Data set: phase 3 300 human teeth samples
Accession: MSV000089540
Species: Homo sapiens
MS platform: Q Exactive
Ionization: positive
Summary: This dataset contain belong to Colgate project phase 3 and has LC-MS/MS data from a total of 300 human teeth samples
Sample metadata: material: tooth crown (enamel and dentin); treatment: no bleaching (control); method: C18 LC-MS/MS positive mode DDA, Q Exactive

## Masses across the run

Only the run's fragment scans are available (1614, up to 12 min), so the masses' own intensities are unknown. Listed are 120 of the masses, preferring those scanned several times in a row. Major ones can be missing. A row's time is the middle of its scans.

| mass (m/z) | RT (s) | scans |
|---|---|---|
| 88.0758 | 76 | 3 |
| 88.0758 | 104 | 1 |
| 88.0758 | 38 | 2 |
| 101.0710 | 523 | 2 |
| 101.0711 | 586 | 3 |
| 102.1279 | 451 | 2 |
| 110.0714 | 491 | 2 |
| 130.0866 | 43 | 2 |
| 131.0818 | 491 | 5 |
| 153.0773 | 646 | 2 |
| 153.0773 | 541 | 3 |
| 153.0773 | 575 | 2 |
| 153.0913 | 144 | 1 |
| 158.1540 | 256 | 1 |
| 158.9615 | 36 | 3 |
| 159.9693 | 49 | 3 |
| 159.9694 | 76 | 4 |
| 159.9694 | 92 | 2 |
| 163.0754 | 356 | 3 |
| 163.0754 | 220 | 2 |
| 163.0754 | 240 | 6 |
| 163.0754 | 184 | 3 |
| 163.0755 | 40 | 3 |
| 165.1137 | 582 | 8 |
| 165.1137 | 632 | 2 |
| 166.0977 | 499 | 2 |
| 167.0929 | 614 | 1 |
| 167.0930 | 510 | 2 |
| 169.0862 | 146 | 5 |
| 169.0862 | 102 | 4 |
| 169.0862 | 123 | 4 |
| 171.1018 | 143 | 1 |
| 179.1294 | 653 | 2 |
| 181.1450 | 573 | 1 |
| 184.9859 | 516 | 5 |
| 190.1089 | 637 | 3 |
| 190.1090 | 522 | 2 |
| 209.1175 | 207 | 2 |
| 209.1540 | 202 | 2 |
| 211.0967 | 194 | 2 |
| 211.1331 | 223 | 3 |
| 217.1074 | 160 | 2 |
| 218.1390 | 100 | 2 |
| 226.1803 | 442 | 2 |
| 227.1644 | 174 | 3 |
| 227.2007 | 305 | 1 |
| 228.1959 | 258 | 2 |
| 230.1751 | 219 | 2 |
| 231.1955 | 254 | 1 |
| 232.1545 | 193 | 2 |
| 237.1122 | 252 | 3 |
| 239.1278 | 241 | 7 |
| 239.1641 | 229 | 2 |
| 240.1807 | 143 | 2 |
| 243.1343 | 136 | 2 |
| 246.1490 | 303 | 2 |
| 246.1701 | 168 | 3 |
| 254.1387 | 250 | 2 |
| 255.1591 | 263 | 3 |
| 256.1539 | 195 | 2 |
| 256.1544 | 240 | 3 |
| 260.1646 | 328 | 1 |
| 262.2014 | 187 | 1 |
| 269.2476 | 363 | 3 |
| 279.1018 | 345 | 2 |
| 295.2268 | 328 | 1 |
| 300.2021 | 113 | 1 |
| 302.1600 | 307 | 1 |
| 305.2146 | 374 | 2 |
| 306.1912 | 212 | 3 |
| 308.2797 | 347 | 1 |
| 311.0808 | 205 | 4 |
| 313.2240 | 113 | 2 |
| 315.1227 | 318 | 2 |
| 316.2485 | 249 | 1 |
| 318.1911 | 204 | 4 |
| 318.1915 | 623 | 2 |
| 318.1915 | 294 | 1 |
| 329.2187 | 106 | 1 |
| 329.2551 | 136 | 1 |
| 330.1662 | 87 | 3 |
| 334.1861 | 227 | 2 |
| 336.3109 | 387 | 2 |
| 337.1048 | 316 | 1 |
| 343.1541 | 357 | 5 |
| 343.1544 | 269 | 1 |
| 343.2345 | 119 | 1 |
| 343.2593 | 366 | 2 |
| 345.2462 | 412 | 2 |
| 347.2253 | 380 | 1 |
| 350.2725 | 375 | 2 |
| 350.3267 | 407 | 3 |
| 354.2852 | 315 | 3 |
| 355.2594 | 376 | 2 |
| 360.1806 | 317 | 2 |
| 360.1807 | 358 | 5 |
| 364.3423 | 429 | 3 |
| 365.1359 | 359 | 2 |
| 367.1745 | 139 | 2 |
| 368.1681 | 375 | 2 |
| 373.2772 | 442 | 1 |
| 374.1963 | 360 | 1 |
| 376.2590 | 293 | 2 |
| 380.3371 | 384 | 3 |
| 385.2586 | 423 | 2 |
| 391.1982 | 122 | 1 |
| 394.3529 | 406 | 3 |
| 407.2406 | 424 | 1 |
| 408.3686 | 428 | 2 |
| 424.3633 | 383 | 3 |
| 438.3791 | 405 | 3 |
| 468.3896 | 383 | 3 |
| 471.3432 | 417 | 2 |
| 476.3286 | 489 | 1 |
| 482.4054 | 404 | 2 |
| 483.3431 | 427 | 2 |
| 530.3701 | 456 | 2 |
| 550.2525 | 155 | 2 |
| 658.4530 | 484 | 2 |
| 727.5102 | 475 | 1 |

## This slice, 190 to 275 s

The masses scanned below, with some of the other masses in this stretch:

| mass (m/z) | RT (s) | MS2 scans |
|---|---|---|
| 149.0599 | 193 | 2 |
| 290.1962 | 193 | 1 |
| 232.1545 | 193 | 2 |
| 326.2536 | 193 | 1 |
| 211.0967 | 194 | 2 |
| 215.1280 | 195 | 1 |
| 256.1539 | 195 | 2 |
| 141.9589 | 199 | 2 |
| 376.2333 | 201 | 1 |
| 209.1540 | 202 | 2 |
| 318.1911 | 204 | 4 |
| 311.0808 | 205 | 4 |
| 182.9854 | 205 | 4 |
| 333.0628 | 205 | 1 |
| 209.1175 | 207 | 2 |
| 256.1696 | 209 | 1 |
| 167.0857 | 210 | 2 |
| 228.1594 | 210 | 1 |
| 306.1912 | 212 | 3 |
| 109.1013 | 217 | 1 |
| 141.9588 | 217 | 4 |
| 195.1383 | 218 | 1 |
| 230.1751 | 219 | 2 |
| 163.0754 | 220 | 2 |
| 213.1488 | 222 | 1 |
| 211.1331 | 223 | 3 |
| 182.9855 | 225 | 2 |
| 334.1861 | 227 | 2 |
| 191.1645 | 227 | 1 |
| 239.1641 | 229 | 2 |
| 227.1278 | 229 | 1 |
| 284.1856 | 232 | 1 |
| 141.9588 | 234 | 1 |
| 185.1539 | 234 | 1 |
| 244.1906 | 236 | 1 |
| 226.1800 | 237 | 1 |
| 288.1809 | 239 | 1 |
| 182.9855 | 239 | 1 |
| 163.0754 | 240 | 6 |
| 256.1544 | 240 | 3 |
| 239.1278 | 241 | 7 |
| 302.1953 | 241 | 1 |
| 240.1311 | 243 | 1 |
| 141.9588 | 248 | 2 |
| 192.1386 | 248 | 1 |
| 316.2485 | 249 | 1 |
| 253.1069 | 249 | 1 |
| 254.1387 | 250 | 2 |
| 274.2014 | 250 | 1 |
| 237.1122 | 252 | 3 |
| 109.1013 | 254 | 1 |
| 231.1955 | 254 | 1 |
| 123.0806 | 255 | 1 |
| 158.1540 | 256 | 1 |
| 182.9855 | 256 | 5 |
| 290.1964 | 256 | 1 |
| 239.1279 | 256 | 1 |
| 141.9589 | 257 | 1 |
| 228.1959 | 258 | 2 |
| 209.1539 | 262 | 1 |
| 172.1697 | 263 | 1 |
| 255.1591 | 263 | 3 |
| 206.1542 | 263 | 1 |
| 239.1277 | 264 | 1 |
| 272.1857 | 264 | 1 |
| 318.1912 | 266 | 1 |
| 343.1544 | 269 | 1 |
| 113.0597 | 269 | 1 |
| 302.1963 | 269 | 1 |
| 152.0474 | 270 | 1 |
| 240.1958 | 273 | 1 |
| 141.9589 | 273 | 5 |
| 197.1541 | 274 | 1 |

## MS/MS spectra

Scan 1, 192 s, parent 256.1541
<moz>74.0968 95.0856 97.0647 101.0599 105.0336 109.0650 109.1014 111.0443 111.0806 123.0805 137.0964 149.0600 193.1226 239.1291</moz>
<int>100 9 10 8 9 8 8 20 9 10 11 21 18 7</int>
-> Tentative composition C13H22NO4+. This ion alone may not settle the call. Estimated probability 0.53.
Peak assignments:
  95.0856 = C7H11+ loss of C6H11NO4
  97.0647 = C6H9O+ loss of C7H13NO3
  101.0599 = C5H9O2+ loss of C8H13NO2
  105.0336 = C7H5O+
  109.0650 = C7H9O+ loss of C6H13NO3
  109.1014 = C8H13+ loss of C5H9NO4
  111.0443 = C6H7O2+ loss of C7H15NO2
  111.0806 = C7H11O+ loss of C6H11NO3
  123.0805 = C8H11O+ loss of C5H11NO3
  137.0964 = C9H13O+ loss of C4H9NO3
  193.1226 = C12H17O2+ loss of CH5NO2
  239.1291 = C13H19O4+ loss of NH3

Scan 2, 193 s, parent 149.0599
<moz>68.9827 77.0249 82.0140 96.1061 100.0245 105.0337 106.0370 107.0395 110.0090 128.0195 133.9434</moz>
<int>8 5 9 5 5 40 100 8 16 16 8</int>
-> The ion is C9H9O2+. This scan alone may not settle the call. Some main peaks are unassigned, so the spectrum may be mixed.

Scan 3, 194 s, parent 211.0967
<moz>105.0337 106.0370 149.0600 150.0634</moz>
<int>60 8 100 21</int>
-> Likely 2-(2-Hydroxyethoxy)ethyl benzoate, O=C(OCCOCCO)c1ccccc1 (C11H14O4, [M+H]+). Estimated probability 0.76. Likely class: Benzene and substituted derivatives.
Chance of each structure for C11H14O4 [M+H]+:
  2-(2-Hydroxyethoxy)ethyl benzoate, O=C(OCCOCCO)c1ccccc1, p=0.76
  other, p=0.24
Peak assignments:
  105.0337 = C7H5O+ benzoyl
  149.0600 = C9H9O2+ loss of C2H6O2

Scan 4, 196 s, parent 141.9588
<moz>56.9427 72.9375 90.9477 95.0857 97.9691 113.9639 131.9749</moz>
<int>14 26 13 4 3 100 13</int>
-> Likely iron adduct ion: FeC3H4NO2+. Estimated probability 0.97.

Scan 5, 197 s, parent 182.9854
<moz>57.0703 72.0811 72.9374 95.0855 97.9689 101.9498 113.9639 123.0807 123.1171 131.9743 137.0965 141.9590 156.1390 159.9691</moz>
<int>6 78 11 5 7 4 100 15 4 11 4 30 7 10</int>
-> Likely iron adduct ion: FeC5H7N2O2+. Estimated probability 0.82.

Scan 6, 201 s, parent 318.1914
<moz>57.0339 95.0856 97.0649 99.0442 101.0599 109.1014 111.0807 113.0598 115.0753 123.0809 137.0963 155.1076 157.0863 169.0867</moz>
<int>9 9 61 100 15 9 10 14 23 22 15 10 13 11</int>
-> Ion C15H28NO6+, likely [M+NH4]+ of C15H24O6; structure open. Estimated probability 0.87.
Chance of each structure for C15H24O6 [M+NH4]+:
  CC=COC1C(C2COC(C)(C)O2)OC2OC(C)(C)OC21, p=0.11
  other, p=0.89
Peak assignments:
  57.0339 = C3H5O+
  95.0856 = C7H11+
  97.0649 = C6H9O+
  99.0442 = C5H7O2+
  101.0599 = C5H9O2+
  109.1014 = C8H13+
  111.0807 = C7H11O+
  113.0598 = C6H9O2+
  115.0753 = C6H11O2+
  123.0809 = C8H11O+ loss of C7H17NO5
  137.0963 = C9H13O+ loss of C6H15NO5
  155.1076 = C9H15O2+ loss of C6H13NO4
  157.0863 = C8H13O3+ loss of C7H15NO3
  169.0867 = C9H13O3+ loss of C6H15NO3

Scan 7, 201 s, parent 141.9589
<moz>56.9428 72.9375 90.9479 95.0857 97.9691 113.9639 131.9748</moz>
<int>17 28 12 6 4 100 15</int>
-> Likely inorganic or metal-containing ion. Estimated probability 0.80.

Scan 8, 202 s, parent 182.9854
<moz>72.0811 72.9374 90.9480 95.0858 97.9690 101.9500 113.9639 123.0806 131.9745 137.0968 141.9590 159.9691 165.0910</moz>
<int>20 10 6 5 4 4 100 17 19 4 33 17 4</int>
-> Likely inorganic or metal-containing ion. Estimated probability 0.80.

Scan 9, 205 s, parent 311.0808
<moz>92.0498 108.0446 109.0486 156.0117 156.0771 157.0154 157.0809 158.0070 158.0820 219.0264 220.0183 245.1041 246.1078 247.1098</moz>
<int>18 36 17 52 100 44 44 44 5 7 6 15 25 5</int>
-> Likely Sulfadimethoxine, COc1cc(NS(=O)(=O)c2ccc(N)cc2)nc(OC)n1 (C12H14N4O4S, [M+H]+). Estimated probability 0.76. Likely class: Benzene and substituted derivatives.
Chance of each structure for C12H14N4O4S [M+H]+:
  Sulfadimethoxine, COc1cc(NS(=O)(=O)c2ccc(N)cc2)nc(OC)n1, p=0.76
  sulphamoprine, COc1cc(OC)nc(NS(=O)(=O)c2ccc(N)cc2)n1, p=0.09
  Sulfadoxine, COc1ncnc(NS(=O)(=O)c2ccc(N)cc2)c1OC, p=0.05
  other, p=0.10
Peak assignments:
  92.0498 = C6H6N+
  108.0446 = C6H6NO+
  156.0117 = C6H6NO2S+ loss of C6H9N3O2
  156.0771 = C6H10N3O2+ loss of C6H5NO2S
  220.0183 = C9H6N3O2S+ loss of C3H9NO2
  245.1041 = C12H13N4O2+ loss of H2O2S

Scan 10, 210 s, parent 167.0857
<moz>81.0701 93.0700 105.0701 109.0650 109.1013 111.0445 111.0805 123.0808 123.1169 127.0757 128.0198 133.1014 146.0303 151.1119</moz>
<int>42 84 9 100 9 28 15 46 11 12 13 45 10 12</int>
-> Tentative composition C13H11+. Possibly formed in the source. Some main peaks are unassigned, so the spectrum may be mixed.

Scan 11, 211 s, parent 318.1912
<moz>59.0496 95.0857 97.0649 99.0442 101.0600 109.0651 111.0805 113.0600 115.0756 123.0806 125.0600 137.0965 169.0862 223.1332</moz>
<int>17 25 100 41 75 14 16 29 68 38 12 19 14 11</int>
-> Ion C15H28NO6+, likely [M+NH4]+ of C15H24O6; structure open. Estimated probability 0.88.
Chance of each structure for C15H24O6 [M+NH4]+:
  CC=COC1C(C2COC(C)(C)O2)OC2OC(C)(C)OC21, p=0.11
  other, p=0.89
Peak assignments:
  59.0496 = C3H7O+
  95.0857 = C7H11+
  97.0649 = C6H9O+
  99.0442 = C5H7O2+
  101.0600 = C5H9O2+
  109.0651 = C7H9O+
  111.0805 = C7H11O+
  113.0600 = C6H9O2+
  115.0756 = C6H11O2+
  123.0806 = C8H11O+ loss of C7H17NO5
  125.0600 = C7H9O2+ loss of C8H19NO4
  137.0965 = C9H13O+ loss of C6H15NO5
  169.0862 = C9H13O3+ loss of C6H15NO3
  223.1332 = C13H19O3+

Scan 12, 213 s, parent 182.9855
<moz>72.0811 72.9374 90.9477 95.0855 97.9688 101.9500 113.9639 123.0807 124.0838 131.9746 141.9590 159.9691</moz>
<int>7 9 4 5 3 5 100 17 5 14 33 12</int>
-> Likely inorganic or metal-containing ion. Estimated probability 0.80.

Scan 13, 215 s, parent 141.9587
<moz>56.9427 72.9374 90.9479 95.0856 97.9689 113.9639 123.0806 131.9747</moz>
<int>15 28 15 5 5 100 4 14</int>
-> Likely iron adduct ion: FeC3H4NO2+. Estimated probability 0.97.

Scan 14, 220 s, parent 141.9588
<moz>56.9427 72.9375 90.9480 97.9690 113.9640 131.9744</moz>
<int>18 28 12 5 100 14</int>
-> Likely inorganic or metal-containing ion. Estimated probability 0.80.

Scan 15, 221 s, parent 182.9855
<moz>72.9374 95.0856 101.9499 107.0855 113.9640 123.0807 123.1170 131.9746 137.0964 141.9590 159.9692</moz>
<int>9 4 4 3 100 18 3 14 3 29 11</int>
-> Likely inorganic or metal-containing ion. Estimated probability 0.80.

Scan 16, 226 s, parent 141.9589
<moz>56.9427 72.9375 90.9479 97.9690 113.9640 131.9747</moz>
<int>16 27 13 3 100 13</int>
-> Likely inorganic or metal-containing ion. Estimated probability 0.80.

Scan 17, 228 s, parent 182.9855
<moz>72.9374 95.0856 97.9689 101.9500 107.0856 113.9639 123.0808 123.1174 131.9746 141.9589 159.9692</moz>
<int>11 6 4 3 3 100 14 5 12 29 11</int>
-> Likely inorganic or metal-containing ion. Estimated probability 0.80.

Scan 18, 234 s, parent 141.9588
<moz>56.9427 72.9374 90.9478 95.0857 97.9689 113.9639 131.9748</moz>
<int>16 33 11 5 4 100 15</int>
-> Likely inorganic or metal-containing ion. Estimated probability 0.80.

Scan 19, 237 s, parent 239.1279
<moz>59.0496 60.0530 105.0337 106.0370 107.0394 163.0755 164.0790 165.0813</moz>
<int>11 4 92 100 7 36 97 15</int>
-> Ion C13H19O4+, likely [M+H]+ of C13H18O4; structure open. Some main peaks are unassigned, so the spectrum may be mixed.

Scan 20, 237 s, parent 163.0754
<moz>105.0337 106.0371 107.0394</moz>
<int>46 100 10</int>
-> The ion is C10H11O2+. Possibly formed in the source. Some main peaks are unassigned, so the spectrum may be mixed.

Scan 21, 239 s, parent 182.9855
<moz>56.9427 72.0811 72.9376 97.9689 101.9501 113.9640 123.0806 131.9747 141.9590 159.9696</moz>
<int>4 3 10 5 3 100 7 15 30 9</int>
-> Likely inorganic or metal-containing ion. Estimated probability 0.80.

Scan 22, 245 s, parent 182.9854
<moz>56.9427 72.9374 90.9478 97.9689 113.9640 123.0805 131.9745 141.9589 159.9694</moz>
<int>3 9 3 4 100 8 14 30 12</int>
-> Likely inorganic or metal-containing ion. Estimated probability 0.80.

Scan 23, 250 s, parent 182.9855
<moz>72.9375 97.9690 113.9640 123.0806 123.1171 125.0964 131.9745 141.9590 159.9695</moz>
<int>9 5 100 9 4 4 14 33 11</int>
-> Likely inorganic or metal-containing ion. Estimated probability 0.80.

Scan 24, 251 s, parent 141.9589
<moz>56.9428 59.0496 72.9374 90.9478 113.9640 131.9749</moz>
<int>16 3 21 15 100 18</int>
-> Likely inorganic or metal-containing ion. Estimated probability 0.80.

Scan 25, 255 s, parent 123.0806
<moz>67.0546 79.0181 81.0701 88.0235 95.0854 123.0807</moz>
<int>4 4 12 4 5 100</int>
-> Ion C8H11O+, likely [M+H]+ of C8H10O; structure open. Estimated probability 0.84.
Chance of each structure for C8H10O [M+H]+:
  2-Phenylethanol, OCCc1ccccc1, p=0.17
  1-methylbicyclo[2.2.1]hept-5-en-2-one, CC12C=CC(CC1=O)C2, p=0.07
  1-methyl-3-oxatricyclo[3.2.1.02,4]oct-2(4)-ene, CC12CCC(C1)C1=C2O1, p=0.04
  other, p=0.72
Peak assignments:
  67.0546 = C5H7+ loss of C3H4O
  79.0181 = C5H3O+ loss of C3H8
  81.0701 = C6H9+ loss of C2H2O
  95.0854 = C7H11+ loss of CO
  123.0807 = C8H11O+ (precursor)

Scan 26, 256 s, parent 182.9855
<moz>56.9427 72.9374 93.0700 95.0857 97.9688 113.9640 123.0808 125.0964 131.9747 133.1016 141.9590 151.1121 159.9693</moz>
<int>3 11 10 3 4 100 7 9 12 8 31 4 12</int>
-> Likely inorganic or metal-containing ion. Estimated probability 0.80.

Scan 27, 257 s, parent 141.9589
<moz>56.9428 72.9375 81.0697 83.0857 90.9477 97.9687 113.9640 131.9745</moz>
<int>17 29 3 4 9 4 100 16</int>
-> Likely iron adduct ion: FeC3H4NO2+. Estimated probability 0.97.

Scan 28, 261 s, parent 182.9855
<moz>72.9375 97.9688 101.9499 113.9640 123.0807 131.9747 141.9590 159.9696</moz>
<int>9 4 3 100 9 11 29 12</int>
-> Likely inorganic or metal-containing ion. Estimated probability 0.80.

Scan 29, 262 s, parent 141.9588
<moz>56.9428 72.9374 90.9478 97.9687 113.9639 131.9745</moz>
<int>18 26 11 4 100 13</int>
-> Likely inorganic or metal-containing ion. Estimated probability 0.80.

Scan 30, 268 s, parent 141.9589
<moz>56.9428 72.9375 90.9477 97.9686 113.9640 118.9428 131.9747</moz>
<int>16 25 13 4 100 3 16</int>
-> Likely inorganic or metal-containing ion. Estimated probability 0.80.

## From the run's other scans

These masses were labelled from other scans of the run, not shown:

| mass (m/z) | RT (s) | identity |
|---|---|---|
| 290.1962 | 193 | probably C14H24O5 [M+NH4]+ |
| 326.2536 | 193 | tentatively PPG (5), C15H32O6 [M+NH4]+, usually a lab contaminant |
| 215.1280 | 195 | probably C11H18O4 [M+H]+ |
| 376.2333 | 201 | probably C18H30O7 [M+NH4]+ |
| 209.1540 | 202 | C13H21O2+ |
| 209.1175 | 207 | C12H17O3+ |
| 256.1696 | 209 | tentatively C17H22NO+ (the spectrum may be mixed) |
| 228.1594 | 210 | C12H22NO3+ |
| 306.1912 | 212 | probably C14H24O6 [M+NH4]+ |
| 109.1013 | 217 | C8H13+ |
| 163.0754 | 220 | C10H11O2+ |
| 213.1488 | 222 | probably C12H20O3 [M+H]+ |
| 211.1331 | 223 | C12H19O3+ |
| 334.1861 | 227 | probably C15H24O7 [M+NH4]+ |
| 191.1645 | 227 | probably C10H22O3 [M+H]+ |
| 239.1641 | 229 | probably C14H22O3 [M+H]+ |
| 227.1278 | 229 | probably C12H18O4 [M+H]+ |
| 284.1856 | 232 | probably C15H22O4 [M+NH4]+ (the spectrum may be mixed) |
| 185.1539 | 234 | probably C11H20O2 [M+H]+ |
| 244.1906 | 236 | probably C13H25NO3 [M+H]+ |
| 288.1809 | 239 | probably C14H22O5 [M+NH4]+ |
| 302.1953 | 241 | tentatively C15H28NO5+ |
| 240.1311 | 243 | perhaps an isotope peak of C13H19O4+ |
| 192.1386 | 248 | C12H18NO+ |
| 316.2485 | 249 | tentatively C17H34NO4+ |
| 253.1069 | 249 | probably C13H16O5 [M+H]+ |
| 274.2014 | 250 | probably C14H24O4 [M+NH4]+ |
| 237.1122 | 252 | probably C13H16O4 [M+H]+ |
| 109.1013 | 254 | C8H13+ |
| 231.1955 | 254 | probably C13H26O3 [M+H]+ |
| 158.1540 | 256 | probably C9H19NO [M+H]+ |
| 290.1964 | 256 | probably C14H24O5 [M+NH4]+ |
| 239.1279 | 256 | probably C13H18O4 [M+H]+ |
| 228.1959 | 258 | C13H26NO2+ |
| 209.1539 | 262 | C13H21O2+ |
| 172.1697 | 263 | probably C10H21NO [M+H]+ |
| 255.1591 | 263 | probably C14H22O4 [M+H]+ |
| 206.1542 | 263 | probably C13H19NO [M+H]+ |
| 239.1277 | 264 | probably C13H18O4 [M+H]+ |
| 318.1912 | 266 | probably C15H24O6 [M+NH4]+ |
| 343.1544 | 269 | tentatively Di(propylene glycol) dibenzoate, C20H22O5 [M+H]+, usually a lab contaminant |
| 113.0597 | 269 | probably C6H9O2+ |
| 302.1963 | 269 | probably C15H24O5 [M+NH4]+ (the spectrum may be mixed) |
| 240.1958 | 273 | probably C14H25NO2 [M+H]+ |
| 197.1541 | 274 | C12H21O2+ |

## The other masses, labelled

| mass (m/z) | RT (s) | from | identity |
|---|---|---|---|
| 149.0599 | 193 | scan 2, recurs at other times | probably C9H9O2+ (the spectrum may be mixed) (perhaps background, or a peak's tail) |
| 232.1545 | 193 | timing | probably [M+NH4]+ of the molecule that gives 215.1280 (C11H18O4) |
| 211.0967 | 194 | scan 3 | likely 2-(2-Hydroxyethoxy)ethyl benzoate, C11H14O4 [M+H]+, usually a lab contaminant |
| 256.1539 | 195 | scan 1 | tentatively C13H22NO4+ |
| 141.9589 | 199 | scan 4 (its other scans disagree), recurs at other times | probably an iron adduct ion (perhaps background, or a peak's tail) |
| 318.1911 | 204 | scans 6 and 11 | probably C15H24O6 [M+NH4]+ |
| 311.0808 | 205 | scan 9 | likely Sulfadimethoxine, C12H14N4O4S [M+H]+, often an added standard |
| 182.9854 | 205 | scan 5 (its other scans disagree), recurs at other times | probably an iron adduct ion (perhaps background, or a peak's tail) |
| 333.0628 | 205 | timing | probably [M+Na]+ of the molecule that gives 311.0808 (likely Sulfadimethoxine), often an added standard |
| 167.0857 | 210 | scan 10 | tentatively C13H11+ (the spectrum may be mixed) |
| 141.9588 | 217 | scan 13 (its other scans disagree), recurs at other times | probably an iron adduct ion (perhaps background, or a peak's tail) |
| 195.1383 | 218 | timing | probably [M+H-H2O]+ of the molecule that gives 213.1488 (C12H20O3) |
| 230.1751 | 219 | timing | probably [M+NH4]+ of the molecule that gives 213.1488 (C12H20O3) |
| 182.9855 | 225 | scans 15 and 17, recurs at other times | probably an inorganic or metal-containing ion (perhaps background, or a peak's tail) |
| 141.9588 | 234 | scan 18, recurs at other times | probably an inorganic or metal-containing ion (perhaps background, or a peak's tail) |
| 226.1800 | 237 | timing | probably [M+H-H2O]+ of the molecule that gives 244.1906 (C13H25NO3) |
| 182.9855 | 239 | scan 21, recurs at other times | probably an inorganic or metal-containing ion (perhaps background, or a peak's tail) |
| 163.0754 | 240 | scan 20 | probably C10H11O2+ (the spectrum may be mixed) |
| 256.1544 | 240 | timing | probably [M+NH4]+ of the molecule that gives 239.1278 (C13H18O4) |
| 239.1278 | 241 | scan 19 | probably C13H18O4 [M+H]+ (the spectrum may be mixed) |
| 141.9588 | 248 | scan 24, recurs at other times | probably an inorganic or metal-containing ion (perhaps background, or a peak's tail) |
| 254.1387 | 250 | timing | probably [M+NH4]+ of the molecule that gives 237.1122 (C13H16O4) |
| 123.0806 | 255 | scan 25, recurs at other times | probably C8H10O [M+H]+ (perhaps background, or a peak's tail) |
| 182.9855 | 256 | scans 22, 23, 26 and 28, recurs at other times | probably an inorganic or metal-containing ion (perhaps background, or a peak's tail) |
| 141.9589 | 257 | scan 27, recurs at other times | probably an iron adduct ion (perhaps background, or a peak's tail) |
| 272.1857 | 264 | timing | probably [M+NH4]+ of the molecule that gives 255.1591 (C14H22O4) |
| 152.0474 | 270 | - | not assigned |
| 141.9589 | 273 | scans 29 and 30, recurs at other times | probably an inorganic or metal-containing ion (perhaps background, or a peak's tail) |

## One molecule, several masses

- At 195 s, 2 masses probably come from one molecule, C11H18O4: 215.1280 [M+H]+ and 232.1545 [M+NH4]+.
- At 205 s, 2 masses probably come from one molecule, likely Sulfadimethoxine (C12H14N4O4S), often an added standard: 311.0808 [M+H]+ and 333.0628 [M+Na]+.
- At 222 s, 3 masses probably come from one molecule, C12H20O3: 213.1488 [M+H]+, 230.1751 [M+NH4]+ and 195.1383 [M+H-H2O]+.
- At 236 s, 2 masses probably come from one molecule, C13H25NO3: 244.1906 [M+H]+ and 226.1800 [M+H-H2O]+.
- At 241 s, 2 masses probably come from one molecule, C13H18O4: 239.1278 [M+H]+ and 256.1544 [M+NH4]+.
- At 252 s, 2 masses probably come from one molecule, C13H16O4: 237.1122 [M+H]+ and 254.1387 [M+NH4]+.
- At 263 s, 2 masses probably come from one molecule, C14H22O4: 255.1591 [M+H]+ and 272.1857 [M+NH4]+.